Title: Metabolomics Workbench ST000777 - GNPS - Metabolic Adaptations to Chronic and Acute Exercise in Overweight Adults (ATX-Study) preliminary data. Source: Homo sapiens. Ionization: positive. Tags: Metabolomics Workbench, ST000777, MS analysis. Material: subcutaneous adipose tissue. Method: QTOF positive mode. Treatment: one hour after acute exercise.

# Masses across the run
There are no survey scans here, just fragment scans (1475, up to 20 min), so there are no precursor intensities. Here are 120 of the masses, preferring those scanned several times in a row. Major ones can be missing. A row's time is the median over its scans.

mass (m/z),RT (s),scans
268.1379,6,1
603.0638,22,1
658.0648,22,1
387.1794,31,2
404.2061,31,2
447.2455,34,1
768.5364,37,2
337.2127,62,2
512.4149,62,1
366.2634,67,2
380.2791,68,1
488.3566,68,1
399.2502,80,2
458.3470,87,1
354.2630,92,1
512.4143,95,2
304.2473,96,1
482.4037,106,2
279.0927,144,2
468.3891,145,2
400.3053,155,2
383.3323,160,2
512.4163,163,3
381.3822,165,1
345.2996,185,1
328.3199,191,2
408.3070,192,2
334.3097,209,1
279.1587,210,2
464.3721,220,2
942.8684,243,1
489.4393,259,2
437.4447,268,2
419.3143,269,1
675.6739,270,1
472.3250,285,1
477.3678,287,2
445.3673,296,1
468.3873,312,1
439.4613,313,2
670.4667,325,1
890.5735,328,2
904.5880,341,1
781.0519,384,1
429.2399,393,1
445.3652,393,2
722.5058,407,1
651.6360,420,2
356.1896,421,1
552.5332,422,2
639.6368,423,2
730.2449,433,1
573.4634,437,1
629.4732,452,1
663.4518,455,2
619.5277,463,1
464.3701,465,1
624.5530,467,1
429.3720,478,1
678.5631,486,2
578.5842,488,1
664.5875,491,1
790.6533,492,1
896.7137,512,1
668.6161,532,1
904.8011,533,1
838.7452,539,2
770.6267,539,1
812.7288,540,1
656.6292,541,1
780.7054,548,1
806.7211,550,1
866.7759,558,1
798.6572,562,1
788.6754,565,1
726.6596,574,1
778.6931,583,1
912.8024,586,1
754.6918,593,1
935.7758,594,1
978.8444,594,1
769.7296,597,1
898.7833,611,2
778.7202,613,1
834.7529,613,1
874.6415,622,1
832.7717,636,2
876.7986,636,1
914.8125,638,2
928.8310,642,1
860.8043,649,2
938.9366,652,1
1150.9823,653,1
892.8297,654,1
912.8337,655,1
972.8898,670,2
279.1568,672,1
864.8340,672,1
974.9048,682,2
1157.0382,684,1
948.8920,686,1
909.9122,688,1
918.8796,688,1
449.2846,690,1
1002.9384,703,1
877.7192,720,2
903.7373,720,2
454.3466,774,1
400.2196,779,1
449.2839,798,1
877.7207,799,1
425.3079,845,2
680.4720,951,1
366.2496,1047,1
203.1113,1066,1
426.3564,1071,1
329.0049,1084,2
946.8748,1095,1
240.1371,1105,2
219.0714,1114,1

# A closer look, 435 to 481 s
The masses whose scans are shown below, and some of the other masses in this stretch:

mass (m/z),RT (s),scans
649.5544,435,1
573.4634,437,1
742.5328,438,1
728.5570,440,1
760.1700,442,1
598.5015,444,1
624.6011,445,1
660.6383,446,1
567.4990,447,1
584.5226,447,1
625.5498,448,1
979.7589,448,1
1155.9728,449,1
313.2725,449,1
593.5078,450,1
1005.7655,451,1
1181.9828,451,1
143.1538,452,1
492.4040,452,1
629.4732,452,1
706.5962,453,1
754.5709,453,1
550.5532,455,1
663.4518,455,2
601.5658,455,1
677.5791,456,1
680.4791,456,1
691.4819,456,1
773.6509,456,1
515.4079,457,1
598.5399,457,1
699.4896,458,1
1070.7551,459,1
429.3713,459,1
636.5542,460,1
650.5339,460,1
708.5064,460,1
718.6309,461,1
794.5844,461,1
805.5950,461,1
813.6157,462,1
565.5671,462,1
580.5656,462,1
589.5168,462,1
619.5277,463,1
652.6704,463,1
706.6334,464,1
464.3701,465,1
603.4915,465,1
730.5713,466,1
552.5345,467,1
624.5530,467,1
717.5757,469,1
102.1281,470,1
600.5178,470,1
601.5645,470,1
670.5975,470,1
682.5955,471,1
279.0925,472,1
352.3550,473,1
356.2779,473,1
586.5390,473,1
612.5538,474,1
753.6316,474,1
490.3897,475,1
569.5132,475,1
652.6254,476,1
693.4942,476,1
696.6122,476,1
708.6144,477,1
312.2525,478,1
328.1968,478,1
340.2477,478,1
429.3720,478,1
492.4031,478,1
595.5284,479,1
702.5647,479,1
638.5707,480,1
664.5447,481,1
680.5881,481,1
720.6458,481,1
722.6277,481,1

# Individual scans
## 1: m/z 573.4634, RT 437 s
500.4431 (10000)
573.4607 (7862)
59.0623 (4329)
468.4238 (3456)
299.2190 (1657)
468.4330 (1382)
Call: Ion formula probably C35H66KO3+. Another ion of the same compound would help confirm this.

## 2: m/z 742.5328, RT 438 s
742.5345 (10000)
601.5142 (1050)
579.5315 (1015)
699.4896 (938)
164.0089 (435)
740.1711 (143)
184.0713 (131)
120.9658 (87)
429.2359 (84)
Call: Ion formula probably C39H78NNaO8P+. Class: Glycerophospholipids.
Annotated peaks:
  742.5345 C39H78NNaO8P+ (precursor)
  699.4896 C37H73NaO8P+ (loss of C2H5N)
  601.5142 C37H70NaO4+ (loss of C2H8NO4P)
  429.2359 C20H39NaO6P+
  164.0089 C2H8NNaO4P+

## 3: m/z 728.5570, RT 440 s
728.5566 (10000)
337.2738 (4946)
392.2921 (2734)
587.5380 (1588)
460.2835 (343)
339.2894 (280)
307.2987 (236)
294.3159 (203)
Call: Tentatively the lipid PE O-36:3 (C41H78NO7P, [M+H]+).
Annotated peaks:
  728.5566 C41H79NO7P+ (precursor)
  587.5380 C39H71O3+ (loss of C2H8NO4P)
  460.2835 C23H43NO6P+
  392.2921 C20H43NO4P+
  339.2894 C21H39O3+
  337.2738 C21H37O3+
  307.2987 C21H39O+
  294.3159 C20H40N+

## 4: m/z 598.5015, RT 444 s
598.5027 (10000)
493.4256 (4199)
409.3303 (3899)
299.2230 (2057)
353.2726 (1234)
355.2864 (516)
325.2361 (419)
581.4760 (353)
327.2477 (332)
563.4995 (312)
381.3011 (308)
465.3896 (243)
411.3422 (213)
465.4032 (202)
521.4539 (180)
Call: Ion C35H68NO6+, likely [M+NH4]+ of C35H64O6; structure open. Class: Glycerolipids.
Annotated peaks:
  598.5027 C35H68NO6+ (precursor)
  581.4760 C35H65O6+ (loss of NH3)
  521.4539 C33H61O4+ (loss of C2H7NO2)
  493.4256 C31H57O4+ (loss of C4H11NO2)
  409.3303 C25H45O4+ (loss of C10H23NO2)
  381.3011 C23H41O4+
  355.2864 C21H39O4+
  325.2361 C19H33O4+
  299.2230 C17H31O4+

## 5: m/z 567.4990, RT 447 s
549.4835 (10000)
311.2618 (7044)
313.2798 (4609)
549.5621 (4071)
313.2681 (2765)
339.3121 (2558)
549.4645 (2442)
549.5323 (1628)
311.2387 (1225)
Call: The ion is C35H67O5+. This scan alone may not settle the call.

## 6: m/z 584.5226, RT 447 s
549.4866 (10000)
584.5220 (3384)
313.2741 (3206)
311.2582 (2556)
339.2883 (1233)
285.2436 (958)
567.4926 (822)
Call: [M+NH4]+ of DG 32:1, C35H66O5 (rule-based lipid annotation).
Annotated peaks:
  584.5220 C35H70NO5+ (precursor)
  549.4866 C35H65O4+ (loss of H2O + NH3)
  339.2883 C21H39O3+
  313.2741 C19H37O3+
  311.2582 C19H35O3+
  285.2436 C17H33O3+

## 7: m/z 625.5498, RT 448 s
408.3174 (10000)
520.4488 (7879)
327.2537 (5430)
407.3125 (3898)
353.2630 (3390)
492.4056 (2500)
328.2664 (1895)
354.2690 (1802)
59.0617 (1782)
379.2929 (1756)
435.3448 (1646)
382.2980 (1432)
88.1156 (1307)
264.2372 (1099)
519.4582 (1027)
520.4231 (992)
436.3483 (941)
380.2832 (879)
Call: The ion is C37H73N2O5+. Another ion of the same compound would help confirm this.

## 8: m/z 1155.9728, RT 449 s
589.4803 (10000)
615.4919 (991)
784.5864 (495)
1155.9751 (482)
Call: Elutes with scan 6, and together they fit one molecule, C35H66O5, as [M+NH4]+ there and [2M+Na]+ here. The ion is then C70H132NaO10+.

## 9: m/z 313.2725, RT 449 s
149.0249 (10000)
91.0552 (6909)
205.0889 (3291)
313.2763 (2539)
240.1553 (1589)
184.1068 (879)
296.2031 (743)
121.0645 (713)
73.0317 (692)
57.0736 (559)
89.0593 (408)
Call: Ion formula probably C19H37O3+. This scan alone may not settle the call.

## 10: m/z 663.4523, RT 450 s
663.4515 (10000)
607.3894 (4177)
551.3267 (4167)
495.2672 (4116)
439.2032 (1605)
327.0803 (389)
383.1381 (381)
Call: [M+H]+, C42H63O4P, CC(C)(C)c1cc(C(C)(C)C)ccc1OP(=O)(Oc1ccc(C(C)(C)C)cc1C(C)(C)C)Oc1ccc(C(C)(C)C)cc1C(C)(C)C, Tris(2,4-di-tert-butylphenyl)phosphate [level 2].
Annotated peaks:
  663.4515 C42H64O4P+ (precursor)
  607.3894 C38H56O4P+ (loss of C4H8)
  551.3267 C34H48O4P+ (loss of C8H16)
  495.2672 C30H40O4P+ (loss of C12H24)
  439.2032 C26H32O4P+

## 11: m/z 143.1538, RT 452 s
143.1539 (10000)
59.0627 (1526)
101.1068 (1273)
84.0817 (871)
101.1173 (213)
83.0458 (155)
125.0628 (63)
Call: Ion C8H19N2+, likely [M+H]+ of C8H18N2; structure open. Class: Organonitrogen compounds.
Annotated peaks:
  143.1539 C8H19N2+ (precursor)
  101.1068 C5H13N2+ (loss of C3H6)
  84.0817 C5H10N+ (loss of C3H9N)
Candidates for C8H18N2 [M+H]+, with the chance of each:
  6% N,N'-di(propan-2-yl)ethene-1,2-diamine, CC(C)NC=CNC(C)C
  6% N,N'-di(propan-2-yl)ethanimidamide, CC(=NC(C)C)NC(C)C
  88% none of these

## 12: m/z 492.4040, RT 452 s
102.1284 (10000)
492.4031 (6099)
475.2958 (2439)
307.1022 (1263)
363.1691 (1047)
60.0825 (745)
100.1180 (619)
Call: Formula candidates: C30H54NO4+ 0.11. Small ions: 102.1284 C6H16N+.

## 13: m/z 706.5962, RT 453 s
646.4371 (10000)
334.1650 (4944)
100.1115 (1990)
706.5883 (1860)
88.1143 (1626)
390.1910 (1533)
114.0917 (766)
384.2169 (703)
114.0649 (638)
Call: Small ions: 114.0917 C6H12NO+, 100.1115 C6H14N+.

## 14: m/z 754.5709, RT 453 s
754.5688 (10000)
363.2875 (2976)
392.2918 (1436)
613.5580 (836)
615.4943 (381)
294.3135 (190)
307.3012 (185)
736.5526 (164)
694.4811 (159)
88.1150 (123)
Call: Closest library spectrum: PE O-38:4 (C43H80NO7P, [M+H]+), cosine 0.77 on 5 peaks; too weak to name it. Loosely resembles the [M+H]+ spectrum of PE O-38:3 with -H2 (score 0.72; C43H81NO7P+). Formula candidates: C41H82NNaO7P+ 0.11.

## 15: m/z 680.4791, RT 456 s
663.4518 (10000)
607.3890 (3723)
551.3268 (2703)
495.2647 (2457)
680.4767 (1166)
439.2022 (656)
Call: Comes out with scan 10, and the two masses fit one molecule, C42H63O4P, as [M+H]+ there and [M+NH4]+ here. [M+NH4]+ of C42H63O4P, probably Tris(2,4-di-tert-butylphenyl)phosphate, CC(C)(C)c1ccc(OP(=O)(Oc2ccc(C(C)(C)C)cc2C(C)(C)C)Oc2ccc(C(C)(C)C)cc2C(C)(C)C)c(C(C)(C)C)c1. Class: Organic phosphoric acids and derivatives.
Annotated peaks:
  680.4767 C42H67NO4P+ (precursor)
  663.4518 C42H64O4P+ (loss of NH3)
  607.3890 C38H56O4P+ (loss of C4H11N)
  551.3268 C34H48O4P+ (loss of C8H19N)
  495.2647 C30H40O4P+ (loss of C12H27N)
  439.2022 C26H32O4P+
Candidates for C42H63O4P [M+NH4]+, with the chance of each:
  73% Tris(2,4-di-tert-butylphenyl)phosphate, CC(C)(C)c1ccc(OP(=O)(Oc2ccc(C(C)(C)C)cc2C(C)(C)C)Oc2ccc(C(C)(C)C)cc2C(C)(C)C)c(C(C)(C)C)c1
  4% tris(3,5-ditert-butylphenyl) phosphate, CC(C)(C)c1cc(OP(=O)(Oc2cc(C(C)(C)C)cc(C(C)(C)C)c2)Oc2cc(C(C)(C)C)cc(C(C)(C)C)c2)cc(C(C)(C)C)c1
  23% none of these

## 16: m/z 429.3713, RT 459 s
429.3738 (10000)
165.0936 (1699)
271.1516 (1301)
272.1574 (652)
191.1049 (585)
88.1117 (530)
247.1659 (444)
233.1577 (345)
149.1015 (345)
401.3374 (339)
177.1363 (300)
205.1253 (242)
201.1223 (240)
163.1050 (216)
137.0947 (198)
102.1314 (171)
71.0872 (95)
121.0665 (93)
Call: Ion formula probably C29H49O2+.

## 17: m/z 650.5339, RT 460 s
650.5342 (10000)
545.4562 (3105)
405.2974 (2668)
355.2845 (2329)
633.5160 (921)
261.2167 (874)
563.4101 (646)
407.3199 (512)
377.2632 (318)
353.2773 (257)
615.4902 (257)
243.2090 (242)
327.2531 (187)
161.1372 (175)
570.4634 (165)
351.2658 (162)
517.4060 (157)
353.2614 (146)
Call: The ion is C39H72NO6+. This scan alone may not settle the call.

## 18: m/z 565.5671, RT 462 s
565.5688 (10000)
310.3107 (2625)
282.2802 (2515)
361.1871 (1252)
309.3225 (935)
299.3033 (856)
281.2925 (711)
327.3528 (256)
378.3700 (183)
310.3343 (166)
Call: Tentatively N-[2-(hexadecanoylamino)ethyl]octadecanamide, CCCCCCCCCCCCCCCCCC(=O)NCCNC(=O)CCCCCCCCCCCCCCC or a related isomer (C36H72N2O2, [M+H]+). This scan alone may not settle the call.
Annotated peaks:
  565.5688 C36H73N2O2+ (precursor)
  310.3107 C20H40NO+
  282.2802 C18H36NO+

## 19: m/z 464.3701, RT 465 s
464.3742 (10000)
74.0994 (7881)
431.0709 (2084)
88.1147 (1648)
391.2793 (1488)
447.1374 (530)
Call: Ion formula probably C28H50NO4+. This scan alone may not settle the call.

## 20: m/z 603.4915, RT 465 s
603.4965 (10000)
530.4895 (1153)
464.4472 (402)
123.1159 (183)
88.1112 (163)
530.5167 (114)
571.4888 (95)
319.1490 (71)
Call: Formula candidates: C33H67N2O7+ 0.12. Small ions: 123.1159 C9H15+, 88.1112 C5H14N+.

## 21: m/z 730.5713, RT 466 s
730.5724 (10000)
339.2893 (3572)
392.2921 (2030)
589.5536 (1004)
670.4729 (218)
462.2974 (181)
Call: Tentatively the lipid PE O-36:2 (C41H80NO7P, [M+H]+).
Annotated peaks:
  730.5724 C41H81NO7P+ (precursor)
  589.5536 C39H73O3+ (loss of C2H8NO4P)
  462.2974 C23H45NO6P+
  392.2921 C20H43NO4P+
  339.2893 C21H39O3+

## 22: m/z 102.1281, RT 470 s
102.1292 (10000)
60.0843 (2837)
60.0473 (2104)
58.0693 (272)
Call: Ion formula probably C6H16N+.

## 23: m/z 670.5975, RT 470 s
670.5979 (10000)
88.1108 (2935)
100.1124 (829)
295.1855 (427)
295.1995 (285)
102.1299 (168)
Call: Ion formula probably C40H80NO6+. This scan alone may not settle the call.

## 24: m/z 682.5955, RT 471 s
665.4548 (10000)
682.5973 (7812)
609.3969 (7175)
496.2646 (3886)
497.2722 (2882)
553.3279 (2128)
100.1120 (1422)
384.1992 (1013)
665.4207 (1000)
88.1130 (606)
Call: Small ions: 100.1120 C6H14N+, 88.1130 C5H14N+.

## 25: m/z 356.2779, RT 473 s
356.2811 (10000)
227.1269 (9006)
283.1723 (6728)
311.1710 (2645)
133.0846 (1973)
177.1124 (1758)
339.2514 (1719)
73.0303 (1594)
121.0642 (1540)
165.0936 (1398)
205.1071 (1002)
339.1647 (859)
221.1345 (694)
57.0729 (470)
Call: Tentatively CC(C)(C)CC(C)(C)c1ccc(OCCOCCOCCO)cc1 or a related isomer (C20H34O4, [M+NH4]+).

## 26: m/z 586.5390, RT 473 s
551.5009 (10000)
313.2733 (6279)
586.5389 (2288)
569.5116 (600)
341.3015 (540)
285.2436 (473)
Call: DG 16:0_16:0, C35H68O5, [M+NH4]+; diacylglycerol by its class-specific fragments. Branching and the place of the chain on the backbone are not determined.
Annotated peaks:
  586.5389 C35H72NO5+ (precursor)
  569.5116 C35H69O5+ (loss of NH3)
  551.5009 C35H67O4+ (loss of H2O + NH3)
  313.2733 C19H37O3+
  285.2436 C17H33O3+

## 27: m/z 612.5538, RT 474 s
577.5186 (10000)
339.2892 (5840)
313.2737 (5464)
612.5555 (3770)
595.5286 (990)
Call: Lipid: DG 16:0_18:1 (C37H70O5, [M+NH4]+).
Annotated peaks:
  612.5555 C37H74NO5+ (precursor)
  595.5286 C37H71O5+ (loss of NH3)
  577.5186 C37H69O4+ (loss of H2O + NH3)
  339.2892 C21H39O3+
  313.2737 C19H37O3+

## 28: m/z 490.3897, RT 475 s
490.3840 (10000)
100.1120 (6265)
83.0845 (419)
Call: Formula candidates: C27H56NO4S+ 0.08. Small ions: 100.1120 C6H14N+.

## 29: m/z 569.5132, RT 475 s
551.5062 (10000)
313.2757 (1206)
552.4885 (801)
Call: Appears at about the same time as scan 26, and together they fit one molecule, C35H68O5, as [M+NH4]+ there and [M+H]+ here. That would make the ion C35H69O5+.
Annotated peaks:
  551.5062 C35H67O4+ (loss of H2O)

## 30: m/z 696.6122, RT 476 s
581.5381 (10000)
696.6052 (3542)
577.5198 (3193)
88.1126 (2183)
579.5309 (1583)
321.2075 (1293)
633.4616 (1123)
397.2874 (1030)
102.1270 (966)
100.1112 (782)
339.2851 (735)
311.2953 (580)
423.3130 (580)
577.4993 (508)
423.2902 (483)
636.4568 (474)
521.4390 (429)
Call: Small ions: 102.1270 C6H16N+, 100.1112 C6H14N+, 88.1126 C5H14N+.

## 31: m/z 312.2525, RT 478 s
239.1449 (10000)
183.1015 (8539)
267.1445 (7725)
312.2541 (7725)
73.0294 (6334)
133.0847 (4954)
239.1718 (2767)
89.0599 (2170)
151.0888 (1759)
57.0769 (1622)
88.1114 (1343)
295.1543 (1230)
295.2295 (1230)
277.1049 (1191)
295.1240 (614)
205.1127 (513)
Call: The ion is C18H34NO3+.

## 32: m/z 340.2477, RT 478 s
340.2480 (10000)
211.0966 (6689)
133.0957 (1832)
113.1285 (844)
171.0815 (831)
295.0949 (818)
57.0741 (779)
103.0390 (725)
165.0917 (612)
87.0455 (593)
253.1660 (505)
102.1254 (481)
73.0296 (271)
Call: Ion formula probably C19H34NO4+.
Annotated peaks:
  340.2480 C19H34NO4+ (precursor)
  211.0966 C11H15O4+ (loss of C8H19N)
  165.0917 C10H13O2+ (loss of C9H21NO2)
  103.0390 C4H7O3+

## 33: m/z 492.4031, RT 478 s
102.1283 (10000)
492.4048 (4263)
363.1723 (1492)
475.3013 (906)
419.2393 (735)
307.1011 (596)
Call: Formula candidates: C30H54NO4+ 0.18. Small ions: 102.1283 C6H16N+.

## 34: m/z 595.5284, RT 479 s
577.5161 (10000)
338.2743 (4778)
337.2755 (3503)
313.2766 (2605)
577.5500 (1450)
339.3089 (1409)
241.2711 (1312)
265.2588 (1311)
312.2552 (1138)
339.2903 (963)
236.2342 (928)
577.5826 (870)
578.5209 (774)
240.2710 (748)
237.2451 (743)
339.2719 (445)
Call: Elutes with scan 27, and the two masses fit one molecule, C37H70O5, as [M+NH4]+ there and [M+H]+ here. So this ion is probably C37H71O5+.

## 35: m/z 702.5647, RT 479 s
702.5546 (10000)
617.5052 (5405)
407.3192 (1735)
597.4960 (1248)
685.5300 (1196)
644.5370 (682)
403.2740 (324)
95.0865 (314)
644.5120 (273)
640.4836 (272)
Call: The ion is C43H76NO6+. This scan alone may not settle the call.

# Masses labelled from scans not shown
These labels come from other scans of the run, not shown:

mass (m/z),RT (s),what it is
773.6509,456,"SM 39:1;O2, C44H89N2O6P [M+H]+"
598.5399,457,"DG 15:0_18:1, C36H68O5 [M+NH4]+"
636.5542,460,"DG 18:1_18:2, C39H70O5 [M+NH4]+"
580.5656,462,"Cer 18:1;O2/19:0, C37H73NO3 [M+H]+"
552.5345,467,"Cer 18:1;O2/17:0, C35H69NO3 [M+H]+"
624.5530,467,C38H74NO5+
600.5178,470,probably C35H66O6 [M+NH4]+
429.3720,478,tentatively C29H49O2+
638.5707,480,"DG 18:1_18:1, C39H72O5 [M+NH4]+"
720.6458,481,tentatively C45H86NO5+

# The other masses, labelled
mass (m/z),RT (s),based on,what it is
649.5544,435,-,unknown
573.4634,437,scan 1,tentatively C35H66KO3+
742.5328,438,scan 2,tentatively C39H78NNaO8P+
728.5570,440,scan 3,"tentatively PE O-36:3, C41H78NO7P [M+H]+"
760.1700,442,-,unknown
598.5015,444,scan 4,probably C35H64O6 [M+NH4]+
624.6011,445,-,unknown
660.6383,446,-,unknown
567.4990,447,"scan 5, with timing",probably [M+H]+ of the molecule that gives 584.5226 (DG 32:1)
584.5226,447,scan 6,"DG 32:1, C35H66O5 [M+NH4]+"
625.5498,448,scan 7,probably C37H73N2O5+
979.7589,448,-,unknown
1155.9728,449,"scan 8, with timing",probably [2M+Na]+ of the molecule that gives 584.5226 (DG 32:1)
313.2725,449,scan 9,tentatively C19H37O3+
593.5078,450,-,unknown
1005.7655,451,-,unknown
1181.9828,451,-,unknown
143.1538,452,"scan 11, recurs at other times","probably C8H18N2 [M+H]+ (perhaps background, or a peak's tail)"
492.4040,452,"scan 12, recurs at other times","unknown (perhaps background, or a peak's tail)"
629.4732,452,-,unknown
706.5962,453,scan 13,unknown
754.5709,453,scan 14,unknown
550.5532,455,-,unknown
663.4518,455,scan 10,"putatively Tris(2,4-di-tert-butylphenyl)phosphate, C42H63O4P [M+H]+, usually a lab contaminant"
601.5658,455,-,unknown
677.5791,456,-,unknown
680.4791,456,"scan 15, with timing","probably [M+NH4]+ of the molecule that gives 663.4518 (putatively Tris(2,4-di-tert-butylphenyl)phosphate), usually a lab contaminant"
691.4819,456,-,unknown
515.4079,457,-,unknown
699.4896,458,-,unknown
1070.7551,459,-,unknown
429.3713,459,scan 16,tentatively C29H49O2+
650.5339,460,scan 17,probably C39H72NO6+
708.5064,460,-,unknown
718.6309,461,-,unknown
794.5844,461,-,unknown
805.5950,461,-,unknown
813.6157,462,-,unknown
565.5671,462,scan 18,"tentatively N-[2-(hexadecanoylamino)ethyl]octadecanamide or an isomer, C36H72N2O2 [M+H]+, usually a lab contaminant"
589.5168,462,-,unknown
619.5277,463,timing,probably [M+H]+ of the molecule that gives 636.5542 (DG 18:1_18:2)
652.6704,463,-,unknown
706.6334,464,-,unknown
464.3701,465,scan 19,tentatively C28H50NO4+
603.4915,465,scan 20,unknown
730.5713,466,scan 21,"tentatively PE O-36:2, C41H80NO7P [M+H]+"
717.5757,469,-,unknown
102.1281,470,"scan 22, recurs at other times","tentatively C6H16N+ (perhaps background, or a peak's tail)"
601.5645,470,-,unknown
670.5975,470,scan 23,tentatively C40H80NO6+
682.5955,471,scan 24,unknown
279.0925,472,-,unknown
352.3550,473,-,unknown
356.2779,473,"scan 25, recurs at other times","tentatively CC(C)(C)CC(C)(C)c1ccc(OCCOCCOCCO)cc1 or an isomer, C20H34O4 [M+NH4]+, usually a lab contaminant (perhaps background, or a peak's tail)"
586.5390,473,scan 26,"DG 16:0_16:0, C35H68O5 [M+NH4]+"
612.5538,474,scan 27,"DG 16:0_18:1, C37H70O5 [M+NH4]+"
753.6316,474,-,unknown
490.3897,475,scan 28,unknown
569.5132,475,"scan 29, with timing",probably [M+H]+ of the molecule that gives 586.5390 (DG 16:0_16:0)
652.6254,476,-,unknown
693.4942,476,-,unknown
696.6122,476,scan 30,unknown
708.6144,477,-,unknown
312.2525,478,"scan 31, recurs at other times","probably C18H34NO3+ (perhaps background, or a peak's tail)"
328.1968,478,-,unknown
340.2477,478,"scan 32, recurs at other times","tentatively C19H34NO4+ (perhaps background, or a peak's tail)"
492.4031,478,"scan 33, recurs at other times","unknown (perhaps background, or a peak's tail)"
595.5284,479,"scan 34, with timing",probably [M+H]+ of the molecule that gives 612.5538 (DG 16:0_18:1)
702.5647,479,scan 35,probably C43H76NO6+
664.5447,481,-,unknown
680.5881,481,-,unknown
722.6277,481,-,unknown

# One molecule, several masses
- At 447 s, 3 masses probably come from one molecule, DG 32:1 (C35H66O5): 584.5226 [M+NH4]+, 567.4990 [M+H]+ and 1155.9728 [2M+Na]+.
- At 455 s, 2 masses probably come from one molecule, putatively Tris(2,4-di-tert-butylphenyl)phosphate (C42H63O4P), usually a lab contaminant: 663.4518 [M+H]+ and 680.4791 [M+NH4]+.
- At 460 s, 2 masses probably come from one molecule, DG 18:1_18:2 (C39H70O5): 636.5542 [M+NH4]+ and 619.5277 [M+H]+.
- At 473 s, 2 masses probably come from one molecule, DG 16:0_16:0 (C35H68O5): 586.5390 [M+NH4]+ and 569.5132 [M+H]+.
- At 474 s, 2 masses probably come from one molecule, DG 16:0_18:1 (C37H70O5): 612.5538 [M+NH4]+ and 595.5284 [M+H]+.